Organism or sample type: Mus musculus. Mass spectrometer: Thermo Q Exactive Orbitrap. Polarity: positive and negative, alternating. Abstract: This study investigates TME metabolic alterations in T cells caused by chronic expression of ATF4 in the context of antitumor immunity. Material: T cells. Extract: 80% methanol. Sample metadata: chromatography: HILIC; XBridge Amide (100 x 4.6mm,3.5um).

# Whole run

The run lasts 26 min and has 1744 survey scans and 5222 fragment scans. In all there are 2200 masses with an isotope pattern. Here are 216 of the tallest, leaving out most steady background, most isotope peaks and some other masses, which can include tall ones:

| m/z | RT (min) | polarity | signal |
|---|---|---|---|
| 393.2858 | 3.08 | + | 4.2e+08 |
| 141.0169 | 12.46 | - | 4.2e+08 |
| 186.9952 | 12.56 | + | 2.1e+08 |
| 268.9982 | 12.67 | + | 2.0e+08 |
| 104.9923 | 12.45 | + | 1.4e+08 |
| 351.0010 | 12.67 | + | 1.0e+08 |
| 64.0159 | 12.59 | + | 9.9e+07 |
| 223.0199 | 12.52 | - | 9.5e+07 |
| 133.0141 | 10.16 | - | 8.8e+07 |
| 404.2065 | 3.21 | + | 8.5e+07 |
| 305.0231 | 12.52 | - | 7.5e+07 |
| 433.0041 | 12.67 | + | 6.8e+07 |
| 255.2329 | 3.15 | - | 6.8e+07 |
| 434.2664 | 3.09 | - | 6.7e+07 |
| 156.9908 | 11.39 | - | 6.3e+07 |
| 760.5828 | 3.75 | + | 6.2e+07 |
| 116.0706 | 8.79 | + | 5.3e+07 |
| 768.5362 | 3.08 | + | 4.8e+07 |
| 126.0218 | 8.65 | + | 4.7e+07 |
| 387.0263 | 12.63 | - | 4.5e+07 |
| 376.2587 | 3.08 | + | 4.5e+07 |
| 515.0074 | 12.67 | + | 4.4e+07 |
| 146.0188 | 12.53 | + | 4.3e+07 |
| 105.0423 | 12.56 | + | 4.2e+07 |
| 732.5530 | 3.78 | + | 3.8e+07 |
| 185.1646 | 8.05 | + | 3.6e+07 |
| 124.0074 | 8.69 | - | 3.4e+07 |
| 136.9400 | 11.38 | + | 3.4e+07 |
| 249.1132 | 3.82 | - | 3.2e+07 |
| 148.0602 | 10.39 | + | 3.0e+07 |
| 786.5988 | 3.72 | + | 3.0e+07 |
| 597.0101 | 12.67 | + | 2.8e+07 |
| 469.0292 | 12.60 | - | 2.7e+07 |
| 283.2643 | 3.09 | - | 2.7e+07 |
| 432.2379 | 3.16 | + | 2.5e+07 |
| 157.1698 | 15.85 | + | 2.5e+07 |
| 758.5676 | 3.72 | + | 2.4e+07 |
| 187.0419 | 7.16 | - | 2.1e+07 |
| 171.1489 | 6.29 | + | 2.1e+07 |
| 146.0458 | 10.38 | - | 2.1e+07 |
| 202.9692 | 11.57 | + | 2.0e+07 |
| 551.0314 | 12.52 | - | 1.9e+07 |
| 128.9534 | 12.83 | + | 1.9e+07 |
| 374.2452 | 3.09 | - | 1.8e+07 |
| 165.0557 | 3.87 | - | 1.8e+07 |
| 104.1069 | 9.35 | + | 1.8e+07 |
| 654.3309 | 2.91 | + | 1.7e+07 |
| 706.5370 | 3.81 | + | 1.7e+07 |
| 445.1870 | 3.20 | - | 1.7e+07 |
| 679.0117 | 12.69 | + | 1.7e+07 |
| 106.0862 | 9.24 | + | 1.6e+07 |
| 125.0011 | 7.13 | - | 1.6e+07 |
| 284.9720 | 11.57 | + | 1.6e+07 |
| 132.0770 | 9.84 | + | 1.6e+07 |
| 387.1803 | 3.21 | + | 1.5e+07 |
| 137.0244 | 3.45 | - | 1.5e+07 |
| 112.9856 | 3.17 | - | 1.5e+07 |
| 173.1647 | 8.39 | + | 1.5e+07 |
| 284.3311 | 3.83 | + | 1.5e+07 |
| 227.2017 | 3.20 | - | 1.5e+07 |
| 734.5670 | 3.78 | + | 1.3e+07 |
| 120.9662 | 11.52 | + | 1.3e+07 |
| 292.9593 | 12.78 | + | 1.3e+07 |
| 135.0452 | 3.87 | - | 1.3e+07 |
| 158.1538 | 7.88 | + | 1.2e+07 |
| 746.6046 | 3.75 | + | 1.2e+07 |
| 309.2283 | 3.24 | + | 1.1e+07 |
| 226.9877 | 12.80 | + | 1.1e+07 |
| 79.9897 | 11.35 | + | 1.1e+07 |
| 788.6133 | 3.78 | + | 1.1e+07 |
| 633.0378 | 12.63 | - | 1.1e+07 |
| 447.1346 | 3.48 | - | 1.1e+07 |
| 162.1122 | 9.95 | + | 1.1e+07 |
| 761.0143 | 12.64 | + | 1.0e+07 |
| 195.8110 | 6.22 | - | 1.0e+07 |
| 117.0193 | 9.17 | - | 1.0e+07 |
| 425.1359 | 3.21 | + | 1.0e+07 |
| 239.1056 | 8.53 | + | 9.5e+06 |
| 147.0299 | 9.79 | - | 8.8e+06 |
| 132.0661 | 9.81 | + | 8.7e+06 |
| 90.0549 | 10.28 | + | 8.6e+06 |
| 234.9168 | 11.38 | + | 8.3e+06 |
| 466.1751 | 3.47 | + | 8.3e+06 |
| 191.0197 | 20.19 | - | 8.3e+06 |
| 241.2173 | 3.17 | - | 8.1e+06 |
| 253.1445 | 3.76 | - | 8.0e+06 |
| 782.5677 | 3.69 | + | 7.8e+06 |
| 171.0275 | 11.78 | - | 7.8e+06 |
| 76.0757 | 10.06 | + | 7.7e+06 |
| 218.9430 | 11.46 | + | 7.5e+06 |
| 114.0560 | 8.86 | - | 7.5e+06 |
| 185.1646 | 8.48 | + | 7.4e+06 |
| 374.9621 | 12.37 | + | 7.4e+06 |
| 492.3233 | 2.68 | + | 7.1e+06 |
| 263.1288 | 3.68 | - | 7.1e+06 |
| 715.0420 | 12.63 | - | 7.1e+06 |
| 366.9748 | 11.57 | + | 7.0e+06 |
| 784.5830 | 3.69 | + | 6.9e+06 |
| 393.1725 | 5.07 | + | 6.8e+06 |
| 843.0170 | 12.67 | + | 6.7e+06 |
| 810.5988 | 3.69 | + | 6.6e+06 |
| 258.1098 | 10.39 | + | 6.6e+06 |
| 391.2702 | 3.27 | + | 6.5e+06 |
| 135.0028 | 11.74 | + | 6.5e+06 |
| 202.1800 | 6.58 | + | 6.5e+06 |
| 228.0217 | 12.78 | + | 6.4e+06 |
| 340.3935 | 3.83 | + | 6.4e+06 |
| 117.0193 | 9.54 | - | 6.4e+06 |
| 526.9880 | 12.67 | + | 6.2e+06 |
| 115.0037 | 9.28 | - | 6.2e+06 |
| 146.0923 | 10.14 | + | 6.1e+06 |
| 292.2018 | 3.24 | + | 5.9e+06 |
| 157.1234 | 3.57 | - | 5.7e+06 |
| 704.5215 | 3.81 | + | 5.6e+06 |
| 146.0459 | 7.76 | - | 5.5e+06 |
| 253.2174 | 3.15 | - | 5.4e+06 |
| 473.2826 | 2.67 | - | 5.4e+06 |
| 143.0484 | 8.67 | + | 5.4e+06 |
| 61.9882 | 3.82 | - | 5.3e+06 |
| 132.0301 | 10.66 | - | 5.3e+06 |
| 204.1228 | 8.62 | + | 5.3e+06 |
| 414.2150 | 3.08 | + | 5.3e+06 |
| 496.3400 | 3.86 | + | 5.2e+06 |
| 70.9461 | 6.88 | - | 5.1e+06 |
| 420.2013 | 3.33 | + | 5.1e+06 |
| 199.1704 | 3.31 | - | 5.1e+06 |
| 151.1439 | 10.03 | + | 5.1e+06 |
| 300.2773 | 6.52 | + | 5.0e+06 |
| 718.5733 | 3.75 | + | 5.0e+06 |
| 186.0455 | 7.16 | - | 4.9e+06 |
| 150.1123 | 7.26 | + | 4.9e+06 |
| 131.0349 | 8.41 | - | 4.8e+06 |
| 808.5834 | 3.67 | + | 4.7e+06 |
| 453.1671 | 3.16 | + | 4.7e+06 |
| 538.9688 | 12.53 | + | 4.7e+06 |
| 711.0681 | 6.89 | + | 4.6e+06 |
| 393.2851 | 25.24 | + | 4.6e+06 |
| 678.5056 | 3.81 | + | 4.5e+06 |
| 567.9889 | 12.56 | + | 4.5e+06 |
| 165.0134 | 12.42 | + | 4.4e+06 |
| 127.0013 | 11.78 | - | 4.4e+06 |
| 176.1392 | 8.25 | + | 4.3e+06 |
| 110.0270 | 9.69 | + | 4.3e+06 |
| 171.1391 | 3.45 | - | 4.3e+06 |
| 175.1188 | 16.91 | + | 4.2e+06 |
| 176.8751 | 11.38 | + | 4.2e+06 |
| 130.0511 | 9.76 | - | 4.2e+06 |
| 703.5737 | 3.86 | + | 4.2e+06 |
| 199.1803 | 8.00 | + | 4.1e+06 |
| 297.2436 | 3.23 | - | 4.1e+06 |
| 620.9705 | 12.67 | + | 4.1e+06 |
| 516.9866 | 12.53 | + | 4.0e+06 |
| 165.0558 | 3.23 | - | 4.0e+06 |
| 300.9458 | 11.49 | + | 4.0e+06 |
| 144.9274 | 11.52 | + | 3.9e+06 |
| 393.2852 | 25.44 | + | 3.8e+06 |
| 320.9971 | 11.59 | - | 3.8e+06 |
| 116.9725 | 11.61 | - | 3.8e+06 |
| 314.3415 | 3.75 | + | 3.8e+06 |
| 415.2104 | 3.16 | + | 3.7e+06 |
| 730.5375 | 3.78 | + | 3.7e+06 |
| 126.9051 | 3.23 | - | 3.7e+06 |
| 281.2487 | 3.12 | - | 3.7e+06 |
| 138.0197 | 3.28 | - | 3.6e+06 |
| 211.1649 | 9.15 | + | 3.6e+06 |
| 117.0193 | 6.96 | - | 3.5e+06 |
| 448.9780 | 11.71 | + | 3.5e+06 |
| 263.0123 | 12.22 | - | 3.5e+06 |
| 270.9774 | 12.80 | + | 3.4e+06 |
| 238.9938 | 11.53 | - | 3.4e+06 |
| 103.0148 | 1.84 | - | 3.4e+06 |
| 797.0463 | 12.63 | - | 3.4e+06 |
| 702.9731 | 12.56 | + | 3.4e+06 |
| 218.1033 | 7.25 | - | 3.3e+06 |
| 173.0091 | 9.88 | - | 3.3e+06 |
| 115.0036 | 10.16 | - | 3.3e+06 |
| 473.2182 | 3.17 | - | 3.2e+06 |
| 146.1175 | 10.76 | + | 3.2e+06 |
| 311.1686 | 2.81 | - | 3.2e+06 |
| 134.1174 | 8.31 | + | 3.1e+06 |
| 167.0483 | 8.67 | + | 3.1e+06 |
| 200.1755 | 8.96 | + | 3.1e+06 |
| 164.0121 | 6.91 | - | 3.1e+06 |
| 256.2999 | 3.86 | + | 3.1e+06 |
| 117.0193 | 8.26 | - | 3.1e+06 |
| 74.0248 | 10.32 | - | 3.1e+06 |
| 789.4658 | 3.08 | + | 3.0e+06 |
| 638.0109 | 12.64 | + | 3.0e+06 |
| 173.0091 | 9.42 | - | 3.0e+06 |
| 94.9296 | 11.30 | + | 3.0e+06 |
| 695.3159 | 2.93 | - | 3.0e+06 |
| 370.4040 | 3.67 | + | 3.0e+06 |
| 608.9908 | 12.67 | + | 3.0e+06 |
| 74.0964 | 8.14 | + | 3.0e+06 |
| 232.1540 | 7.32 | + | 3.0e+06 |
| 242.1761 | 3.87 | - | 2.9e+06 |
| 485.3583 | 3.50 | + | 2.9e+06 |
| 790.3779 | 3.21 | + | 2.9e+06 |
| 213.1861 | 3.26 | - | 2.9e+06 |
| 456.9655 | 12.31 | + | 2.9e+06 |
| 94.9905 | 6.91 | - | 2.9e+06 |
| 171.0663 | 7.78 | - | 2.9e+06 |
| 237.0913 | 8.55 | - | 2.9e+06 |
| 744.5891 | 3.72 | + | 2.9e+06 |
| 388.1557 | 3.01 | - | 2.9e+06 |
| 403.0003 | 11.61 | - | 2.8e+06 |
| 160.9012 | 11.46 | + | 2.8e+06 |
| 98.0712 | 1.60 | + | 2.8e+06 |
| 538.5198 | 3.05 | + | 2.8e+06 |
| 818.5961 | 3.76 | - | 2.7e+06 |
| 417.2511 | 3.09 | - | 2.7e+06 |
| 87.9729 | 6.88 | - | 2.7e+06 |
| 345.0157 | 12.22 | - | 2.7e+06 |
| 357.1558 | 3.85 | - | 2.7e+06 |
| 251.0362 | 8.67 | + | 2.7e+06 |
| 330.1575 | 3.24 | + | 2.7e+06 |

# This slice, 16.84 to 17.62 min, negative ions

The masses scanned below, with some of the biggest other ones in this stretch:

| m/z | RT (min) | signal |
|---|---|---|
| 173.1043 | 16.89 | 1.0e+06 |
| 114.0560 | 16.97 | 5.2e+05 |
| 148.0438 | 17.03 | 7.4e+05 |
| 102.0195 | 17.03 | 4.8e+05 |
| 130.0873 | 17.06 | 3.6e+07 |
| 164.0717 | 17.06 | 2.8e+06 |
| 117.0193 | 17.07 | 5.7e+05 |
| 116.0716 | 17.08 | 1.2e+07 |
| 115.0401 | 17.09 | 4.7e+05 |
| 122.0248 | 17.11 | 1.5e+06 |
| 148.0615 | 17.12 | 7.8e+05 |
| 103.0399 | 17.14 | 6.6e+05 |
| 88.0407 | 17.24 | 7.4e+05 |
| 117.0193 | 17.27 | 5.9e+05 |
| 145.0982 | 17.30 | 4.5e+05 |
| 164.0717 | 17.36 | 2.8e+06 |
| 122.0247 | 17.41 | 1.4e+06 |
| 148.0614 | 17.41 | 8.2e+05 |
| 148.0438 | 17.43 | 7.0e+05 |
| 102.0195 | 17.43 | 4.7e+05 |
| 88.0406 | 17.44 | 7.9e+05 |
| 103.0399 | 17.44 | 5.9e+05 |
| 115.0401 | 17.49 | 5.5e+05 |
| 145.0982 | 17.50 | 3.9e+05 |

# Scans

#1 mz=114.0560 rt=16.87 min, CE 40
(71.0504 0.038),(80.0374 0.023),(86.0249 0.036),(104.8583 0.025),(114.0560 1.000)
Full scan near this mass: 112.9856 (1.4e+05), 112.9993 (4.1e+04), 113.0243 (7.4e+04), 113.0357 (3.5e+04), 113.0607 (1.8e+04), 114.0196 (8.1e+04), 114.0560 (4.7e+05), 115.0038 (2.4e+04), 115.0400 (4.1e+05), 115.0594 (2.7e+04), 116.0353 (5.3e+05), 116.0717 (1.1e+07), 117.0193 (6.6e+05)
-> Ion C5H8NO2-, likely [M-H]- of C5H9NO2; structure open.
Annotated peaks:
  71.0504: C4H7O- loss of HNCO
  86.0249: C3H4NO2- loss of C2H4
  114.0560: C5H8NO2- precursor

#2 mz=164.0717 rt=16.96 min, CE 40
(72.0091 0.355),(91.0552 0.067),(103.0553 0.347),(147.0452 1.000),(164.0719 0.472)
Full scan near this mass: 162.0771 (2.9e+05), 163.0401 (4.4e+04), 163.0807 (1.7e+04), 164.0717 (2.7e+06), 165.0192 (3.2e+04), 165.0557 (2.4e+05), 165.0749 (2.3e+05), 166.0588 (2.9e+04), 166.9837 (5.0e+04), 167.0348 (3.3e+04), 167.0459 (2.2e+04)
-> [M-H]- of C9H11NO2, probably Phenylalanine, NC(Cc1ccccc1)C(=O)O. Likely class: Carboxylic acids and derivatives.
Candidates for C9H11NO2 [M-H]-, with the chance of each:
  Phenylalanine, NC(Cc1ccccc1)C(=O)O: 0.74
  other: 0.26
Annotated peaks:
  72.0091: C2H2NO2- loss of C7H8
  91.0552: C7H7- from *Cc1ccccc1
  103.0553: C8H7- loss of CH3NO2
  147.0452: C9H7O2- loss of NH3
  164.0719: C9H10NO2- precursor

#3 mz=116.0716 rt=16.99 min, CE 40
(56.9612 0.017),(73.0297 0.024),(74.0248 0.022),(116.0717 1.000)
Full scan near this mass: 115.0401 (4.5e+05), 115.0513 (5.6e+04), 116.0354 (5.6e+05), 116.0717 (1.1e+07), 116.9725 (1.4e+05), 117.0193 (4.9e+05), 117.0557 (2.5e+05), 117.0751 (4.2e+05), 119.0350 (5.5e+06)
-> Ion formula C5H10NO2-; adduct and structure open.
Annotated peaks:
  73.0297: C3H5O2- loss of C2H5N
  74.0248: C2H4NO2- loss of C3H6
  116.0717: C5H10NO2- precursor

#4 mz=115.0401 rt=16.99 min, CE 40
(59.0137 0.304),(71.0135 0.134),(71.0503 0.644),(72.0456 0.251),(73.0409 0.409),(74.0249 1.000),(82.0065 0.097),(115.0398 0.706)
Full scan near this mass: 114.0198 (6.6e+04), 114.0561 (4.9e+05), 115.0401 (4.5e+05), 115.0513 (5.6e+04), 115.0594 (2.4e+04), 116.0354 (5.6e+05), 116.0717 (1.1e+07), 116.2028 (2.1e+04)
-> Ion formula C5H7O3-; adduct and structure open.

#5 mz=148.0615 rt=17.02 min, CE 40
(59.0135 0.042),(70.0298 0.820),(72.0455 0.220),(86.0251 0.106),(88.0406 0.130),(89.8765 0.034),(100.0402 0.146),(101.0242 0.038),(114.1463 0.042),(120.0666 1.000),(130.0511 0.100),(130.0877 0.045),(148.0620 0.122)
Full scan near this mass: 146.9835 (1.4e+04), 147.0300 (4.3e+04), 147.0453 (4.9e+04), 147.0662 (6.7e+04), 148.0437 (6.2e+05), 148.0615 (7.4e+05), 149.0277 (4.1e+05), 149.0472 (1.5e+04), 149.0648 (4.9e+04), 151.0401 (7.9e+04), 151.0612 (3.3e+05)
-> Ion formula C5H10NO4-; adduct and structure open.
Annotated peaks:
  59.0135: C2H3O2- loss of C3H7NO2
  70.0298: C3H4NO- loss of C2H6O3
  72.0455: C3H6NO- loss of C2H4O3
  86.0251: C3H4NO2- loss of C2H6O2
  88.0406: C3H6NO2- loss of C2H4O2
  100.0402: C4H6NO2- loss of CH4O2
  120.0666: C4H10NO3- loss of CO
  130.0511: C5H8NO3- loss of H2O
  148.0620: C5H10NO4- precursor

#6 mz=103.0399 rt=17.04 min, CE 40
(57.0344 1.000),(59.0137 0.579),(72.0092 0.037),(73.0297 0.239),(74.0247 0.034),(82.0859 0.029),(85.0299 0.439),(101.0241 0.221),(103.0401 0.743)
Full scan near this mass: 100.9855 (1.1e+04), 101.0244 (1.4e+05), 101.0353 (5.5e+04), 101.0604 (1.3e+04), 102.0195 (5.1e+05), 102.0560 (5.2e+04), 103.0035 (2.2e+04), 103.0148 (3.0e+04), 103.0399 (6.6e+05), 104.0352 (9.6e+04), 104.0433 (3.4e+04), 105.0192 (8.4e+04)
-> Ion formula C4H7O3-; adduct and structure open.
Annotated peaks:
  57.0344: C3H5O- loss of CH2O2
  59.0137: C2H3O2- loss of C2H4O
  73.0297: C3H5O2- loss of CH2O
  85.0299: C4H5O2- loss of H2O
  103.0401: C4H7O3- precursor

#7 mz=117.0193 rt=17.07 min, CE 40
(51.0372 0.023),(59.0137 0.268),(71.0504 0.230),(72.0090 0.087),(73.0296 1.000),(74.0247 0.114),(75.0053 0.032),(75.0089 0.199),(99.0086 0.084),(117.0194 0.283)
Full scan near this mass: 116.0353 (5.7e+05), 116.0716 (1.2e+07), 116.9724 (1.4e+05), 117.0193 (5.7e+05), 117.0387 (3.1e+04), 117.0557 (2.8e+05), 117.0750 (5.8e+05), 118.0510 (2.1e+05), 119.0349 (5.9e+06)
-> [M-H]- of C4H6O4, probably Succinic acid, O=C(O)CCC(=O)O. The spectrum may be mixed.
Candidates for C4H6O4 [M-H]-, with the chance of each:
  Succinic acid, O=C(O)CCC(=O)O: 0.76
  other: 0.24
Annotated peaks:
  59.0137: C2H3O2- acetate or sugar cross-ring ion
  73.0296: C3H5O2- loss of CO2
  75.0089: C2H3O3- loss of C2H2O
  99.0086: C4H3O3- loss of H2O
  117.0194: C4H5O4- precursor

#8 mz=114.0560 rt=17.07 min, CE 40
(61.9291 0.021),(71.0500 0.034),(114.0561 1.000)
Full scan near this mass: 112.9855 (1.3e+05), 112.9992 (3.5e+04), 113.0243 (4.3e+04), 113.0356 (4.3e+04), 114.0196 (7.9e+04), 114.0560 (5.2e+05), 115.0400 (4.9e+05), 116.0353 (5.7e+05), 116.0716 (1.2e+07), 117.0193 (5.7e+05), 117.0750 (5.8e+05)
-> Ion C5H8NO2-, likely [M-H]- of C5H9NO2; structure open. This scan alone may not settle the call.
Candidates for C5H9NO2 [M-H]-, with the chance of each:
  Proline, O=C(O)C1CCCN1: 0.26
  2-hydroxypent-4-enamide, C=CCC(O)C(N)=O: 0.04
  other: 0.70
Annotated peaks:
  71.0500: C4H7O- loss of HNCO
  114.0561: C5H8NO2- precursor

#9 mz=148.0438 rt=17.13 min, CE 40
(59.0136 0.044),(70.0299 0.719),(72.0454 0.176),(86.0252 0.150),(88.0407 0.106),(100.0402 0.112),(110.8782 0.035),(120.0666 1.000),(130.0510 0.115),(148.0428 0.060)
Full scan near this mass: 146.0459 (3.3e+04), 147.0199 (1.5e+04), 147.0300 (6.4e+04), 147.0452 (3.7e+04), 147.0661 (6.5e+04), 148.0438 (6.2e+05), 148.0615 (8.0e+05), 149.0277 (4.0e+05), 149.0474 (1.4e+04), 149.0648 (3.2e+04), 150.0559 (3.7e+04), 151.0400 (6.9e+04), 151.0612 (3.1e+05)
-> Ion formula C5H10NO2S-; adduct and structure open. Likely class: Carboxylic acids and derivatives. The spectrum may be mixed.
Annotated peaks:
  59.0136: C2H3O2- loss of C3H7NS
  70.0299: C3H4NO- loss of C2H6OS
  72.0454: C3H6NO- loss of C2H4OS
  86.0252: C3H4NO2- loss of C2H6S
  88.0407: C3H6NO2- loss of C2H4S
  100.0402: C4H6NO2- loss of CH4S
  148.0428: C5H10NO2S- precursor

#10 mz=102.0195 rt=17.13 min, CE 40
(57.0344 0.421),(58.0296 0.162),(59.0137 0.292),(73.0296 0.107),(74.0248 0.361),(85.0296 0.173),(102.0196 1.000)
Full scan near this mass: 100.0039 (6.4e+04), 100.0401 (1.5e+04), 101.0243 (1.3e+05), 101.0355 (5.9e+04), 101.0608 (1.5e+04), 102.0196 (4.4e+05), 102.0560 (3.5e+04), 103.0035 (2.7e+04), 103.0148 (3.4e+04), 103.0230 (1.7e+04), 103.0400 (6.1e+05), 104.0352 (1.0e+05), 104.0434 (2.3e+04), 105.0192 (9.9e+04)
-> Ion formula C3H4NO3-; adduct and structure open.
Annotated peaks:
  58.0296: C2H4NO- loss of CO2
  59.0137: C2H3O2- loss of HNCO
  74.0248: C2H4NO2- loss of CO
  102.0196: C3H4NO3- precursor

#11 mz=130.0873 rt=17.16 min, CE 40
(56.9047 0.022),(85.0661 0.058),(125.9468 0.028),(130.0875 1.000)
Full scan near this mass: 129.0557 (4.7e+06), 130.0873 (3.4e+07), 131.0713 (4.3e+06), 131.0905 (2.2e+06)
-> Ion formula C6H12NO2-; adduct and structure open.
Annotated peaks:
  85.0661: C5H9O- loss of CH3NO
  130.0875: C6H12NO2- precursor

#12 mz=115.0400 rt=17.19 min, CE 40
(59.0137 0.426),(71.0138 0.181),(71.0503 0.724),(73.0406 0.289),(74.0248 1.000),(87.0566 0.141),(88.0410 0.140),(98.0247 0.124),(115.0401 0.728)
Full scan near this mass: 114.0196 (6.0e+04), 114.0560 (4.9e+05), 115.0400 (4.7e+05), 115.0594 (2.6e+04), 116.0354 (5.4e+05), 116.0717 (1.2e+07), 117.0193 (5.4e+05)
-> Ion formula C5H7O3-; adduct and structure open.

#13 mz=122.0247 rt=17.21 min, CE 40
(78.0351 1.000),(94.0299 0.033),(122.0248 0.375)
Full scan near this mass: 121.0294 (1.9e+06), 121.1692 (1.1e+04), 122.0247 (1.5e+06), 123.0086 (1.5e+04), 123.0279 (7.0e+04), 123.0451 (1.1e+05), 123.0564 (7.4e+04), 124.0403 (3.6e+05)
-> Ion C6H4NO2-, likely [M-H]- of C6H5NO2; structure open.
Candidates for C6H5NO2 [M-H]-, with the chance of each:
  nicotinic acid, O=C(O)c1cccnc1: 0.18
  Isonicotinic acid, O=C(O)c1ccncc1: 0.10
  other: 0.72
Annotated peaks:
  78.0351: C5H4N- loss of CO2
  122.0248: C6H4NO2- precursor

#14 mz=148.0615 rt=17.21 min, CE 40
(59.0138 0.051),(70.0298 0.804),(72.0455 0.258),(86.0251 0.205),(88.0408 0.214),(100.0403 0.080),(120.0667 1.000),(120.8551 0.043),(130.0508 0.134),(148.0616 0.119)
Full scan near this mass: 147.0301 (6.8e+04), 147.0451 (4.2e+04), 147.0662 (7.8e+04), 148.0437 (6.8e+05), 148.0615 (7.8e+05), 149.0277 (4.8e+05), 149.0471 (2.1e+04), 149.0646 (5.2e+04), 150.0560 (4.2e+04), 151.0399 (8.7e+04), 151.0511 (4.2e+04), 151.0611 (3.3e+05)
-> Ion formula C5H10NO4-; adduct and structure open.
Annotated peaks:
  59.0138: C2H3O2- loss of C3H7NO2
  70.0298: C3H4NO- loss of C2H6O3
  72.0455: C3H6NO- loss of C2H4O3
  86.0251: C3H4NO2- loss of C2H6O2
  88.0408: C3H6NO2- loss of C2H4O2
  100.0403: C4H6NO2- loss of CH4O2
  120.0667: C4H10NO3- loss of CO
  130.0508: C5H8NO3- loss of H2O
  148.0616: C5H10NO4- precursor

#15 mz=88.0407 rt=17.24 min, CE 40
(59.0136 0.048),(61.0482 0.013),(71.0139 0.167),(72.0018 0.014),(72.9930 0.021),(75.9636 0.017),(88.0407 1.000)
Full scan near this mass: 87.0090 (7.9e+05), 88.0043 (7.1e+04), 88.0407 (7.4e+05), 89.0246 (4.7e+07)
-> Losses from the precursor: NH3 to 71.0139. Low-mass fragments fit 71.0139 C3H3O2-, 59.0136 C2H3O2-.

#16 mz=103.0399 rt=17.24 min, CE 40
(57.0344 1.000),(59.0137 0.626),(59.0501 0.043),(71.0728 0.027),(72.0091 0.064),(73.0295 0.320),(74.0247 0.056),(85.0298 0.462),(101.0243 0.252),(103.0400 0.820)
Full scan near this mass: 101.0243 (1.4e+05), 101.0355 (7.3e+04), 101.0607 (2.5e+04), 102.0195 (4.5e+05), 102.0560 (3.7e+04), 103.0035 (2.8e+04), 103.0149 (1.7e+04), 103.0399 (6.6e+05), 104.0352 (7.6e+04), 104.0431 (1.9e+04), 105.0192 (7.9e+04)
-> Ion formula C4H7O3-; adduct and structure open.
Annotated peaks:
  57.0344: C3H5O- loss of CH2O2
  59.0137: C2H3O2- loss of C2H4O
  59.0501: C3H7O- loss of CO2
  73.0295: C3H5O2- loss of CH2O
  85.0298: C4H5O2- loss of H2O
  103.0400: C4H7O3- precursor

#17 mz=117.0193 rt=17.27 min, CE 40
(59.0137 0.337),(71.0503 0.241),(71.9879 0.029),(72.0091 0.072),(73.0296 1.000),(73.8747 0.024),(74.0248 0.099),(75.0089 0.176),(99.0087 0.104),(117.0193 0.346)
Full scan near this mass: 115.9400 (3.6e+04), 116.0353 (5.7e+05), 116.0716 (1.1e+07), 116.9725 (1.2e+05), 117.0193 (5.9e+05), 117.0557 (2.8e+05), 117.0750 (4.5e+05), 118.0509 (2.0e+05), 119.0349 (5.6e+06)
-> Ion formula C4H5O4-; adduct and structure open.
Annotated peaks:
  59.0137: C2H3O2- loss of C2H2O2
  73.0296: C3H5O2- loss of CO2
  75.0089: C2H3O3- loss of C2H2O
  99.0087: C4H3O3- loss of H2O
  117.0193: C4H5O4- precursor

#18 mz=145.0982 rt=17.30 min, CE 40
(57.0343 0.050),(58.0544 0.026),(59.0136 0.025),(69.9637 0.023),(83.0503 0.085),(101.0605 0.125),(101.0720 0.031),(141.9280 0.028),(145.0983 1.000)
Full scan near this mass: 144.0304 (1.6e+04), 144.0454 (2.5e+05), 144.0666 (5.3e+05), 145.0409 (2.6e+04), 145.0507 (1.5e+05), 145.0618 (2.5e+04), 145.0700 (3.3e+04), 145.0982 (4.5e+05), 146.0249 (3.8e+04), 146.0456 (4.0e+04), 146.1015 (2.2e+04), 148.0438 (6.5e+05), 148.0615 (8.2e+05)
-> Ion C6H13N2O2-, likely [M-H]- of C6H14N2O2; structure open.
Annotated peaks:
  57.0343: C3H5O- loss of C3H8N2O
  59.0136: C2H3O2- loss of C4H10N2
  83.0503: C5H7O- loss of CH6N2O
  101.0605: C5H9O2- loss of CH4N2
  101.0720: C4H9N2O- loss of C2H4O
  145.0983: C6H13N2O2- precursor

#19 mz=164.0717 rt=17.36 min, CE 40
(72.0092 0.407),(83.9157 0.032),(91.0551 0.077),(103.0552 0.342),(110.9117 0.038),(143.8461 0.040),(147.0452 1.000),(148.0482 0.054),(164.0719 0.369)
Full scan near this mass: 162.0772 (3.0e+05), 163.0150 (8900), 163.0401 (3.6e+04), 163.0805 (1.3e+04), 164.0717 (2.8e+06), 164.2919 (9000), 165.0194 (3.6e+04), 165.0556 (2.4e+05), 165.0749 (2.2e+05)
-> [M-H]- of C9H11NO2, probably Phenylalanine, NC(Cc1ccccc1)C(=O)O.
Candidates for C9H11NO2 [M-H]-, with the chance of each:
  Phenylalanine, NC(Cc1ccccc1)C(=O)O: 0.73
  other: 0.27
Annotated peaks:
  72.0092: C2H2NO2- loss of C7H8
  91.0551: C7H7- from *Cc1ccccc1
  103.0552: C8H7- loss of CH3NO2
  147.0452: C9H7O2- loss of NH3
  164.0719: C9H10NO2- precursor

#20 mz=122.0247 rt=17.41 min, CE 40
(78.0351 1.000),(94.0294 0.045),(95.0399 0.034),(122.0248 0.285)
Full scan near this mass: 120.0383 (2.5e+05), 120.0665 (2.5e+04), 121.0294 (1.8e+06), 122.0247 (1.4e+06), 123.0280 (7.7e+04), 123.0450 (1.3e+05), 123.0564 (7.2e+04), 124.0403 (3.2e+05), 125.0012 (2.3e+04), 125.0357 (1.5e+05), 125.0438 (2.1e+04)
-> Ion C6H4NO2-, likely [M-H]- of C6H5NO2; structure open.
Candidates for C6H5NO2 [M-H]-, with the chance of each:
  nicotinic acid, O=C(O)c1cccnc1: 0.36
  Isonicotinic acid, O=C(O)c1ccncc1: 0.05
  other: 0.59
Annotated peaks:
  78.0351: C5H4N- loss of CO2
  94.0294: C5H4NO- loss of CO
  122.0248: C6H4NO2- precursor

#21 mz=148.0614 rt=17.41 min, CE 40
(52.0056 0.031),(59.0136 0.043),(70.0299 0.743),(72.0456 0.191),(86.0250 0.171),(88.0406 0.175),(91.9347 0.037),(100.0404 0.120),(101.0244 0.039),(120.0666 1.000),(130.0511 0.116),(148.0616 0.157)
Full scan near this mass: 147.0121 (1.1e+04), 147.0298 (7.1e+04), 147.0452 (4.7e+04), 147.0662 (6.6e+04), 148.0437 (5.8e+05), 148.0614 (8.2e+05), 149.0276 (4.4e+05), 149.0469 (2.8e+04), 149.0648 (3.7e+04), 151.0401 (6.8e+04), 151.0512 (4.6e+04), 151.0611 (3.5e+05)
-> Ion formula C5H10NO4-; adduct and structure open.
Annotated peaks:
  59.0136: C2H3O2- loss of C3H7NO2
  70.0299: C3H4NO- loss of C2H6O3
  72.0456: C3H6NO- loss of C2H4O3
  86.0250: C3H4NO2- loss of C2H6O2
  88.0406: C3H6NO2- loss of C2H4O2
  100.0404: C4H6NO2- loss of CH4O2
  120.0666: C4H10NO3- loss of CO
  130.0511: C5H8NO3- loss of H2O
  148.0616: C5H10NO4- precursor

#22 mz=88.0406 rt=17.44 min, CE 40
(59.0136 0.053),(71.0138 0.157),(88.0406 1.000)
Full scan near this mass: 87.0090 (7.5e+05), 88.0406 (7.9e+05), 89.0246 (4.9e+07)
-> [M-H]- of C3H7NO2; a weak lead is Alanine, CC(N)C(=O)O or something close to it. Likely class: Carboxylic acids and derivatives.
Candidates for C3H7NO2 [M-H]-, with the chance of each:
  Alanine, CC(N)C(=O)O: 0.41
  beta-Alanine, NCCC(=O)O: 0.06
  other: 0.53
Annotated peaks:
  59.0136: C2H3O2- loss of CH3N
  71.0138: C3H3O2- loss of NH3
  88.0406: C3H6NO2- precursor

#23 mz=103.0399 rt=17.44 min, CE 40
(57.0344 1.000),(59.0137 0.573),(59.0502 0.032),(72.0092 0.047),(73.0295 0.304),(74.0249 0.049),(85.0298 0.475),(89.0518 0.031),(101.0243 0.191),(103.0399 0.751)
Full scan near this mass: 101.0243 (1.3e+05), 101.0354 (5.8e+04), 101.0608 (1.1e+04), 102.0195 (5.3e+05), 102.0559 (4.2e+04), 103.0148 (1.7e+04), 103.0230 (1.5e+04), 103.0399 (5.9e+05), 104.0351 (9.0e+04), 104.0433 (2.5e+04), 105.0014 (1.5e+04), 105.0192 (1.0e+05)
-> Ion formula C4H7O3-; adduct and structure open.
Annotated peaks:
  57.0344: C3H5O- loss of CH2O2
  59.0137: C2H3O2- loss of C2H4O
  73.0295: C3H5O2- loss of CH2O
  85.0298: C4H5O2- loss of H2O
  103.0399: C4H7O3- precursor

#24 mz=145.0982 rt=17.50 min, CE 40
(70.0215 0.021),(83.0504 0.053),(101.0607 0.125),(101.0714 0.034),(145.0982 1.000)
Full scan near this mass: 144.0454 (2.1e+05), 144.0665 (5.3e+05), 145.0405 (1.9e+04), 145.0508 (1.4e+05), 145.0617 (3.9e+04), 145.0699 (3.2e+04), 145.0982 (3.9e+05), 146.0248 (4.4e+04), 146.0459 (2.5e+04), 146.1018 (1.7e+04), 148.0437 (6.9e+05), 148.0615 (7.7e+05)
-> Ion C6H13N2O2-, likely [M-H]- of C6H14N2O2; structure open.
Candidates for C6H14N2O2 [M-H]-, with the chance of each:
  2-(hydrazinylmethyl)pentanoic acid, CCCC(CNN)C(=O)O: 0.07
  2-(hydrazinylmethyl)-3-methylbutanoic acid, CC(C)C(CNN)C(=O)O: 0.04
  other: 0.89
Annotated peaks:
  83.0504: C5H7O- loss of CH6N2O
  101.0607: C5H9O2- loss of CH4N2
  101.0714: C4H9N2O- loss of C2H4O
  145.0982: C6H13N2O2- precursor

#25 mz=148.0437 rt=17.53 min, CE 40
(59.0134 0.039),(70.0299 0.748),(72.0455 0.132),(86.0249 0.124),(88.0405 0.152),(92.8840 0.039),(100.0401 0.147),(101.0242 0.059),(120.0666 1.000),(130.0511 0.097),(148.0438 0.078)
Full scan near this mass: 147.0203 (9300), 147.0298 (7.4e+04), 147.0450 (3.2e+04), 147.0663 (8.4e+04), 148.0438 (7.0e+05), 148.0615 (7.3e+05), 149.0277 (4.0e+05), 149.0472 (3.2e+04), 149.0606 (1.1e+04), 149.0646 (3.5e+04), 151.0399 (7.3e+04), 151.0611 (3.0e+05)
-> Ion formula C5H10NO2S-; adduct and structure open. Likely class: Carboxylic acids and derivatives. The spectrum may be mixed.
Annotated peaks:
  70.0299: C3H4NO- loss of C2H6OS
  72.0455: C3H6NO- loss of C2H4OS
  86.0249: C3H4NO2- loss of C2H6S
  88.0405: C3H6NO2- loss of C2H4S
  100.0401: C4H6NO2- loss of CH4S
  148.0438: C5H10NO2S- precursor

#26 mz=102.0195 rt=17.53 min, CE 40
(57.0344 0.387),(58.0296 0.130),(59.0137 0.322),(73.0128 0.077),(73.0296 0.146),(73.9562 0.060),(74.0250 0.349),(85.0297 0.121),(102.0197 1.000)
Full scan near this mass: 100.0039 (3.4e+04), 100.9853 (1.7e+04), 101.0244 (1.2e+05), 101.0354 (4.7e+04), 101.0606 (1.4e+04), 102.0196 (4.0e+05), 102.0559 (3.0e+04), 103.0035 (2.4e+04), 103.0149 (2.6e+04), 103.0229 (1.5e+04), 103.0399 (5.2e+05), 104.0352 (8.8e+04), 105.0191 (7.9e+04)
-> Ion formula C3H4NO3-; adduct and structure open. Likely class: Carboxylic acids and derivatives.
Annotated peaks:
  58.0296: C2H4NO- loss of CO2
  59.0137: C2H3O2- loss of HNCO
  74.0250: C2H4NO2- loss of CO
  102.0197: C3H4NO3- precursor

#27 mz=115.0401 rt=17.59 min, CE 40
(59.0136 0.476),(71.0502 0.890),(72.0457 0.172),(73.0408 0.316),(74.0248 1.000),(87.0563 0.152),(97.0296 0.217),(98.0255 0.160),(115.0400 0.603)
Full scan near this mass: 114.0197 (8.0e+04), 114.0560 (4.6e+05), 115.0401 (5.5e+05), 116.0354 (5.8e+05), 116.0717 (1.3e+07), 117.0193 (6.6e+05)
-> Ion formula C5H7O3-; adduct and structure open.

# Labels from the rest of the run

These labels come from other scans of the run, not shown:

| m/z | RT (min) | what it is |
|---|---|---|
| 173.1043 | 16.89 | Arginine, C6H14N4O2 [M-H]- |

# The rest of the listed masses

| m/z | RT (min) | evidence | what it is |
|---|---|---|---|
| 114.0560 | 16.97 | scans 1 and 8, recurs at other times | probably C5H9NO2 [M-H]- (perhaps background, or a peak's tail) |
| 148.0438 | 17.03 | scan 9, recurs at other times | C5H10NO2S- (the spectrum may be mixed) (perhaps background, or a peak's tail) |
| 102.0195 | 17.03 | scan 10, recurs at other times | C3H4NO3- (perhaps background, or a peak's tail) |
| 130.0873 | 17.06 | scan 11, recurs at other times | C6H12NO2- (perhaps background, or a peak's tail) |
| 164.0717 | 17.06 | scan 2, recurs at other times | likely Phenylalanine, C9H11NO2 [M-H]- (perhaps background, or a peak's tail) |
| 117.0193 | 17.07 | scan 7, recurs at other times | likely Succinic acid, C4H6O4 [M-H]- (the spectrum may be mixed) (perhaps background, or a peak's tail) |
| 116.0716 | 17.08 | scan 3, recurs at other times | C5H10NO2- (perhaps background, or a peak's tail) |
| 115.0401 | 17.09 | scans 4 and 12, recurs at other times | probably C5H7O3- (perhaps background, or a peak's tail) |
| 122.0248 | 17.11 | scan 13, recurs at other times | probably C6H5NO2 [M-H]- (perhaps background, or a peak's tail) |
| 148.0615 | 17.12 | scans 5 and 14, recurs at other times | C5H10NO4- (perhaps background, or a peak's tail) |
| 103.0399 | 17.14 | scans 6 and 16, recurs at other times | C4H7O3- (perhaps background, or a peak's tail) |
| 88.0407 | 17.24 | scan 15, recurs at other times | not assigned (perhaps background, or a peak's tail) |
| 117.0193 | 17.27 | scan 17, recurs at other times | C4H5O4- (perhaps background, or a peak's tail) |
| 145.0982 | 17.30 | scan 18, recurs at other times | probably C6H14N2O2 [M-H]- (perhaps background, or a peak's tail) |
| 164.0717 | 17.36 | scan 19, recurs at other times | likely Phenylalanine, C9H11NO2 [M-H]- (perhaps background, or a peak's tail) |
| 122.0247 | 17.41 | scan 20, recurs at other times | probably C6H5NO2 [M-H]- (perhaps background, or a peak's tail) |
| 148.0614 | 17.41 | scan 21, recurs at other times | C5H10NO4- (perhaps background, or a peak's tail) |
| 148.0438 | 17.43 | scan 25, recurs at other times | C5H10NO2S- (the spectrum may be mixed) (perhaps background, or a peak's tail) |
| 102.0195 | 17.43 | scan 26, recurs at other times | C3H4NO3- (perhaps background, or a peak's tail) |
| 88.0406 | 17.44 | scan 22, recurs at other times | tentatively Alanine or an isomer, C3H7NO2 [M-H]- (perhaps background, or a peak's tail) |
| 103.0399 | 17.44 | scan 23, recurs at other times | C4H7O3- (perhaps background, or a peak's tail) |
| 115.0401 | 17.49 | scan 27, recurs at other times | probably C5H7O3- (perhaps background, or a peak's tail) |
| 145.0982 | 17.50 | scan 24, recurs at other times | probably C6H14N2O2 [M-H]- (perhaps background, or a peak's tail) |